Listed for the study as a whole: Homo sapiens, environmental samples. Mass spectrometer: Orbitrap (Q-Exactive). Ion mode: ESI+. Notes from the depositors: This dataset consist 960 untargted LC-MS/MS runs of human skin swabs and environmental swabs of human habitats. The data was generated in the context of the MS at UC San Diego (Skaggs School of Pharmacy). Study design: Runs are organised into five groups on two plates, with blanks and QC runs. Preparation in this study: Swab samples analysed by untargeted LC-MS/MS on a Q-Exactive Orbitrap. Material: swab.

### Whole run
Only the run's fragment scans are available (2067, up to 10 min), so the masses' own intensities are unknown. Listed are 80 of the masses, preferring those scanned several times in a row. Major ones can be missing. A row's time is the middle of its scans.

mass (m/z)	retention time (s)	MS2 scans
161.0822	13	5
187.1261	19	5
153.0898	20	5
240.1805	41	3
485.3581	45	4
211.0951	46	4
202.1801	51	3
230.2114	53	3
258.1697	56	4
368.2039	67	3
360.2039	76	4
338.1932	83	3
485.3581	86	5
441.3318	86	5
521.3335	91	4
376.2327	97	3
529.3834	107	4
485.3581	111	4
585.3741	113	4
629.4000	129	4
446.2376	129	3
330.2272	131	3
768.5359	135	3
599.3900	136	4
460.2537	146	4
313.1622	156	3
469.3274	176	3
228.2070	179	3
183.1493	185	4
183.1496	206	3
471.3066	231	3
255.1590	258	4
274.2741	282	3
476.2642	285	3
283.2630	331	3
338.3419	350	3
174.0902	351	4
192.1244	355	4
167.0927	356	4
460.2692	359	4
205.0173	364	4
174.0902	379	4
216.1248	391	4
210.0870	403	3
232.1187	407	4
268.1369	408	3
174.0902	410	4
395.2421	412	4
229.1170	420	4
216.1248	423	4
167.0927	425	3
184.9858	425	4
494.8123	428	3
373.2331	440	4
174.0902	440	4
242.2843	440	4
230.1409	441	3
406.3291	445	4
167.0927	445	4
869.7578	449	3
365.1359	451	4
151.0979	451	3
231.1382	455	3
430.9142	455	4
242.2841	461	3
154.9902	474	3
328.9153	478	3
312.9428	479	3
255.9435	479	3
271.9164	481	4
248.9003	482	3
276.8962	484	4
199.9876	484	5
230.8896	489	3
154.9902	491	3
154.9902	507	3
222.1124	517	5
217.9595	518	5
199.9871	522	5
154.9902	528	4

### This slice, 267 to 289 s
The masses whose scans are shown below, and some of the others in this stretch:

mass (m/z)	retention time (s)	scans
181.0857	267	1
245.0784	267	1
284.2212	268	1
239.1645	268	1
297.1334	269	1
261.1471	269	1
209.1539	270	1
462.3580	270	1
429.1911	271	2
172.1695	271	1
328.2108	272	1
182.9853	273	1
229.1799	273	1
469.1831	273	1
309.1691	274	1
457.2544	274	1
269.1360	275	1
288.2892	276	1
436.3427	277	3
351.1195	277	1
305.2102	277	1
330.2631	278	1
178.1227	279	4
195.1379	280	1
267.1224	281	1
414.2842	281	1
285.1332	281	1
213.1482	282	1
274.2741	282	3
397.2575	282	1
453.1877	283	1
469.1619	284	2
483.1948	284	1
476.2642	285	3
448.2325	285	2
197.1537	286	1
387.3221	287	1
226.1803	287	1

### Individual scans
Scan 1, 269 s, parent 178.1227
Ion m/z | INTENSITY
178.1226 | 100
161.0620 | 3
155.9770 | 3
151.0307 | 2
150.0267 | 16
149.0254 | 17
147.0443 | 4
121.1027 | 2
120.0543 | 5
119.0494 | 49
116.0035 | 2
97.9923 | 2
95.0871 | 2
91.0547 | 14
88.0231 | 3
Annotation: Composition C11H16NO+; not identified further. This scan alone may not settle the call.
Annotated peaks: m/z 91.0547 C7H7+ (loss of C4H9NO); m/z 119.0494 C8H7O+ (loss of C3H9N); m/z 178.1226 C11H16NO+ precursor

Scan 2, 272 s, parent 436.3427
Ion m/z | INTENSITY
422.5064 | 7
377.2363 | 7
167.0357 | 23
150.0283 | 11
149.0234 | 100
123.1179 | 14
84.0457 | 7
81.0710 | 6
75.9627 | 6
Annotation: Composition C26H46NO4+; not identified further. Likely class: Benzene and substituted derivatives. This scan alone may not settle the call.
Annotated peaks: m/z 81.0710 C6H9+; m/z 149.0234 C8H5O3+
Candidates for C26H42O4 [M+NH4]+, with the chance of each: Dinonyl phthalate, CCCCCCCCCOC(=O)c1ccccc1C(=O)OCCCCCCCCC 10%; 2-octadecoxycarbonylbenzoic acid, CCCCCCCCCCCCCCCCCCOC(=O)c1ccccc1C(=O)O 6%; bis(2-ethylheptyl) benzene-1,2-dicarboxylate, CCCCCC(CC)COC(=O)c1ccccc1C(=O)OCC(CC)CCCCC 5%; Octyl decyl phthalate, CCCCCCCCCCOC(=O)c1ccccc1C(=O)OCCCCCCCC 4%; 2-(16-methylheptadecan-7-yloxycarbonyl)benzoic acid, CCCCCCC(CCCCCCCCC(C)C)OC(=O)c1ccccc1C(=O)O 4%; something else 71%

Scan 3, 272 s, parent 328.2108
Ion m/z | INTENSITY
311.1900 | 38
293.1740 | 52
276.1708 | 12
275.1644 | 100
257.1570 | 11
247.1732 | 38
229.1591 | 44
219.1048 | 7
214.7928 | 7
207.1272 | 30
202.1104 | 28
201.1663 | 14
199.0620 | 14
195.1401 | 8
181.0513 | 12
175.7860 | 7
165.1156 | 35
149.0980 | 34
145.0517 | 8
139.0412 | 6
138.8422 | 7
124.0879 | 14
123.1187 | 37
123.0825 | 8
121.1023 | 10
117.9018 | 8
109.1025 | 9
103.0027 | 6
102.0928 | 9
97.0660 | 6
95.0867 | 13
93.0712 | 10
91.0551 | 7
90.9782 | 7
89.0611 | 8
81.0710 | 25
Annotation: Ion formula probably C17H30NO5+. This scan alone may not settle the call.
Annotated peaks: m/z 81.0710 C6H9+; m/z 91.0551 C7H7+; m/z 95.0867 C7H11+; m/z 97.0660 C6H9O+; m/z 103.0027 C3H3O4+; m/z 121.1023 C9H13+; m/z 165.1156 C10H15NO+•; m/z 229.1591 C16H21O+; m/z 275.1644 C17H23O3+ (loss of 2 H2O + NH3); m/z 293.1740 C17H25O4+ (loss of H2O + NH3)

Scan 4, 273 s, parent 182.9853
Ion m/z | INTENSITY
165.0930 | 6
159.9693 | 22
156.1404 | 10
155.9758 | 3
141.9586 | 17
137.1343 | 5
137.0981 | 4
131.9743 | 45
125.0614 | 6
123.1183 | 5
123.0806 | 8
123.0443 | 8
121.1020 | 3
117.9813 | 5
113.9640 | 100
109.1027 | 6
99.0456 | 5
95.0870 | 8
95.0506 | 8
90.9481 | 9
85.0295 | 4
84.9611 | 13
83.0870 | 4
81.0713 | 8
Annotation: Likely inorganic or metal-containing ion.

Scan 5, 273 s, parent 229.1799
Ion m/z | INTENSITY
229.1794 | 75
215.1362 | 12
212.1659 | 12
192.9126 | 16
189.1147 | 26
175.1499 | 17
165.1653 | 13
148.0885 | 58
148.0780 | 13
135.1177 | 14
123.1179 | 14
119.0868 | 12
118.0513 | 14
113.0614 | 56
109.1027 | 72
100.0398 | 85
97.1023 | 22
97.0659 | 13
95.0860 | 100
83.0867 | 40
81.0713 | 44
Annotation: Composition C13H25O3+; not identified further. This scan alone may not settle the call.

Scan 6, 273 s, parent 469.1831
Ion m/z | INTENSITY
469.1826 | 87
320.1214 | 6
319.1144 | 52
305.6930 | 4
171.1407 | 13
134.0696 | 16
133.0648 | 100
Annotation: Ion formula probably C24H30NaO8+.
Annotated peaks: m/z 133.0648 C9H9O+; m/z 319.1144 C15H20NaO6+; m/z 469.1826 C24H30NaO8+ precursor

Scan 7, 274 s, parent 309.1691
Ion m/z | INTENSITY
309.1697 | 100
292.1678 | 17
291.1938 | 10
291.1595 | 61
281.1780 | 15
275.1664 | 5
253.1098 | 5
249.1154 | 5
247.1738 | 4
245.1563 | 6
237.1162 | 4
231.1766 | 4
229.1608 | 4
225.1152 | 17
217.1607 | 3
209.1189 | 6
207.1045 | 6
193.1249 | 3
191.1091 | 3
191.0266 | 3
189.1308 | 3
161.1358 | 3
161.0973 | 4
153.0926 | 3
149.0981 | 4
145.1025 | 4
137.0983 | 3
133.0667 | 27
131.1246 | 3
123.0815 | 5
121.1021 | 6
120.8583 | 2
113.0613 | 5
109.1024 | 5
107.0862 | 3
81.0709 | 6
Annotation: Ion formula probably C17H25O5+. This spectrum alone may not be enough to confirm it.
Annotated peaks: m/z 81.0709 C6H9+; m/z 107.0862 C8H11+; m/z 109.1024 C8H13+; m/z 121.1021 C9H13+; m/z 123.0815 C8H11O+; m/z 145.1025 C11H13+; m/z 161.0973 C11H13O+; m/z 209.1189 C12H17O3+; m/z 291.1595 C17H23O4+ (loss of H2O); m/z 292.1678 C17H24O4+•; m/z 309.1697 C17H25O5+ precursor

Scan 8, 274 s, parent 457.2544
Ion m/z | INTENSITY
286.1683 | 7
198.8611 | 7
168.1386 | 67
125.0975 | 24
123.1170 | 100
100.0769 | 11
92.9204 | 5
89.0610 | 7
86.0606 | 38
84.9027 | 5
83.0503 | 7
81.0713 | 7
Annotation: Ion formula probably C25H38NaO6+. Another ion of the same compound would help confirm this.

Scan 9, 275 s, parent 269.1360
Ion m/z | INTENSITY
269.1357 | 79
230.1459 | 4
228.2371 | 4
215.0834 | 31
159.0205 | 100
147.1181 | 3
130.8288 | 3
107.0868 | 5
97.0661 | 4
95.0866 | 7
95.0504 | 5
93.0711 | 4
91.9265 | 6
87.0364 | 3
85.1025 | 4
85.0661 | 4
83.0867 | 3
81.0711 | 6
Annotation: Ion formula probably C12H22NaO5+. Another ion of the same compound would help confirm this. Some main peaks are unassigned, so the spectrum may be mixed.

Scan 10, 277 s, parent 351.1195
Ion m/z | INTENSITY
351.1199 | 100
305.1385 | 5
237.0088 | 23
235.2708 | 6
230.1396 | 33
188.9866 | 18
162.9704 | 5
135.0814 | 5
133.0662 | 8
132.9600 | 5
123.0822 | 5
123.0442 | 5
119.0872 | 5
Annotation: Ion formula probably C16H24KO6+. Another ion of the same compound would help confirm this.

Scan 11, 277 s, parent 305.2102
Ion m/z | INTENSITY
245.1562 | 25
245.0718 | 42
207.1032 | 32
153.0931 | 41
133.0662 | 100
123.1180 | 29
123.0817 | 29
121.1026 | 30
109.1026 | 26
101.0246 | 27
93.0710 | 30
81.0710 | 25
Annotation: Composition C19H29O3+; not identified further. This scan alone may not settle the call.

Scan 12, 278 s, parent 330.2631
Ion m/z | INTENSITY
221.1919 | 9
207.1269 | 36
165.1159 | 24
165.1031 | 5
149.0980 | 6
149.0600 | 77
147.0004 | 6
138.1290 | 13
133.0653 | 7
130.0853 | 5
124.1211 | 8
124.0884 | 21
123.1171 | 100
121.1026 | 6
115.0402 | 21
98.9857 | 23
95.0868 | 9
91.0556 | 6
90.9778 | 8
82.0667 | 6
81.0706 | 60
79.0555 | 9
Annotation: Ion formula probably C18H36NO4+. This scan alone may not settle the call.
Annotated peaks: m/z 81.0706 C6H9+; m/z 115.0402 C5H7O3+; m/z 133.0653 C9H9O+; m/z 149.0600 C9H9O2+; m/z 165.1159 C10H15NO+•

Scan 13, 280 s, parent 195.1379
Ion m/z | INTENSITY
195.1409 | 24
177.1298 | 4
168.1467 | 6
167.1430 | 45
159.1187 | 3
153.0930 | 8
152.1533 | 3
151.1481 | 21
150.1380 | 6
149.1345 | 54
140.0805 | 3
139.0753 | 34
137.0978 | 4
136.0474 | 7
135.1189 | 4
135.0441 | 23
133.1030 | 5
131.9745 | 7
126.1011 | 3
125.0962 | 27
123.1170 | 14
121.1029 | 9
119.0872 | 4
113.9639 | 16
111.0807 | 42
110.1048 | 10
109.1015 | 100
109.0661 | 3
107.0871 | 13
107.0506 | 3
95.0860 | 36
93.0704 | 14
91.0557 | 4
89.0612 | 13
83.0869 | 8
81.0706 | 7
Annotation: C12H19O2+; most likely C12H18O2 as [M+H]+. No structure assigned.
Annotated peaks: m/z 81.0706 C6H9+; m/z 93.0704 C7H9+; m/z 95.0860 C7H11+; m/z 109.1015 C8H13+ (loss of C4H6O2); m/z 111.0807 C7H11O+ (loss of C5H8O); m/z 125.0962 C8H13O+ (loss of C4H6O); m/z 139.0753 C8H11O2+ (loss of C4H8); m/z 151.1481 C11H19+ (loss of CO2); m/z 167.1430 C11H19O+ (loss of CO)

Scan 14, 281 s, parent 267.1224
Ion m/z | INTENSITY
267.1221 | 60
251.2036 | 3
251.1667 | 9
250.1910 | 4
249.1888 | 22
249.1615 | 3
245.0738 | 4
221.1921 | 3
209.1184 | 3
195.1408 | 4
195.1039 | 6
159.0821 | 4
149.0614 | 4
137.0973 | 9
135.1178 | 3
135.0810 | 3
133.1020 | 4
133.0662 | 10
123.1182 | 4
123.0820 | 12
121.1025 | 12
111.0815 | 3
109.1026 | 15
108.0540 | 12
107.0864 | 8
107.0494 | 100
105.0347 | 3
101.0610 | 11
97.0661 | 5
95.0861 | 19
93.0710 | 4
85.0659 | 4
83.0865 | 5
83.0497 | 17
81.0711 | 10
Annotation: Ion formula probably C14H19O5+. This scan alone may not settle the call.
Annotated peaks: m/z 81.0711 C6H9+; m/z 83.0497 C5H7O+; m/z 83.0865 C6H11+; m/z 85.0659 C5H9O+; m/z 93.0710 C7H9+; m/z 95.0861 C7H11+; m/z 101.0610 C5H9O2+; m/z 107.0494 C7H7O+; m/z 107.0864 C8H11+; m/z 121.1025 C9H13+; m/z 133.1020 C10H13+; m/z 137.0973 C9H13O+; m/z 267.1221 C14H19O5+ precursor

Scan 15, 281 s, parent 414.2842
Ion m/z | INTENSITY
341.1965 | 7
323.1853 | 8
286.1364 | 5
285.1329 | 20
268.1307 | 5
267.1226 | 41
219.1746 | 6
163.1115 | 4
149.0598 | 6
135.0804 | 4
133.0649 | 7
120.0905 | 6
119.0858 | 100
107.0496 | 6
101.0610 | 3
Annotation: Tentatively CC(C)(C)c1cc(CCC(=O)OCC(CO)(CO)CO)cc(C(C)(C)C)c1O (C22H36O6, [M+NH4]+).
Annotated peaks: m/z 107.0496 C7H7O+; m/z 119.0858 C9H11+; m/z 133.0649 C9H9O+; m/z 135.0804 C9H11O+; m/z 149.0598 C9H9O2+; m/z 163.1115 C11H15O+; m/z 219.1746 C15H23O+; m/z 285.1329 C14H21O6+; m/z 341.1965 C18H29O6+ (loss of C4H11N)
Candidates for C22H36O6 [M+NH4]+, with the chance of each: CC(C)(C)c1cc(CCC(=O)OCC(CO)(CO)CO)cc(C(C)(C)C)c1O 64%; something else 36%

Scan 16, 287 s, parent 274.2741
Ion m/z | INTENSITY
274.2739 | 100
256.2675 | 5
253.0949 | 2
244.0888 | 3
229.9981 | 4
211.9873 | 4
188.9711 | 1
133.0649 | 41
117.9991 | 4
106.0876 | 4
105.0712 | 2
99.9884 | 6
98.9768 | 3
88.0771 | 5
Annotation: Composition C16H36NO2+; not identified further.

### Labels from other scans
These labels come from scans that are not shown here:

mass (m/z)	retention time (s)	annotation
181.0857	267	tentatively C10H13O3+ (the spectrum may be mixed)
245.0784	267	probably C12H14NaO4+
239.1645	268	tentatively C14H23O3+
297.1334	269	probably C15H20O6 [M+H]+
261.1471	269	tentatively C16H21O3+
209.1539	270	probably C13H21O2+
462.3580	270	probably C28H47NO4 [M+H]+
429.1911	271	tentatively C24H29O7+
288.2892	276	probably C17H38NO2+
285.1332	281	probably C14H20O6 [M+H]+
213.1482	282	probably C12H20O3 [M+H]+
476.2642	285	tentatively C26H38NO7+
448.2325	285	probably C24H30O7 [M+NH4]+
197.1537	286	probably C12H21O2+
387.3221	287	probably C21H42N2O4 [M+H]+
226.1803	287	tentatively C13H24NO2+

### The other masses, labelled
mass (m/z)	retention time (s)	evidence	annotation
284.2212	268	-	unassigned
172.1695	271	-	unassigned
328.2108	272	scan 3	tentatively C17H30NO5+
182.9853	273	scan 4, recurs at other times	probably an inorganic or metal-containing ion (perhaps background, or a peak's tail)
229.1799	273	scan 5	probably C13H25O3+
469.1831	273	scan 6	tentatively C24H30NaO8+
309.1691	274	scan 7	tentatively C17H25O5+
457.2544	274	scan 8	tentatively C25H38NaO6+
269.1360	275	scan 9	tentatively C12H22NaO5+ (the spectrum may be mixed)
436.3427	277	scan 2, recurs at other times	probably C26H46NO4+ (perhaps background, or a peak's tail)
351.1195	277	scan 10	tentatively C16H24KO6+
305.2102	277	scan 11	probably C19H29O3+
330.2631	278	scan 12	tentatively C18H36NO4+
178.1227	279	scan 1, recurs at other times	probably C11H16NO+ (perhaps background, or a peak's tail)
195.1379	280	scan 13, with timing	probably [M+H-H2O]+ of the molecule that gives 213.1482 (C12H20O3)
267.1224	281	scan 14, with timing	probably [M+H-H2O]+ of the molecule that gives 285.1332 (C14H20O6)
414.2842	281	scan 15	tentatively CC(C)(C)c1cc(CCC(=O)OCC(CO)(CO)CO)cc(C(C)(C)C)c1O, C22H36O6 [M+NH4]+, usually a lab contaminant
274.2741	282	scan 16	probably C16H36NO2+
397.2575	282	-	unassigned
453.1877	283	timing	probably [M+Na]+ of the molecule that gives 448.2325 (C24H30O7)
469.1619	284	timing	probably [M+K]+ of the molecule that gives 448.2325 (C24H30O7)
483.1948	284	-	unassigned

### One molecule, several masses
- At 281 s, 2 masses probably come from one molecule, C14H20O6: 285.1332 [M+H]+ and 267.1224 [M+H-H2O]+.
- At 282 s, 2 masses probably come from one molecule, C12H20O3: 213.1482 [M+H]+ and 195.1379 [M+H-H2O]+.
- At 285 s, 3 masses probably come from one molecule, C24H30O7: 448.2325 [M+NH4]+, 453.1877 [M+Na]+ and 469.1619 [M+K]+.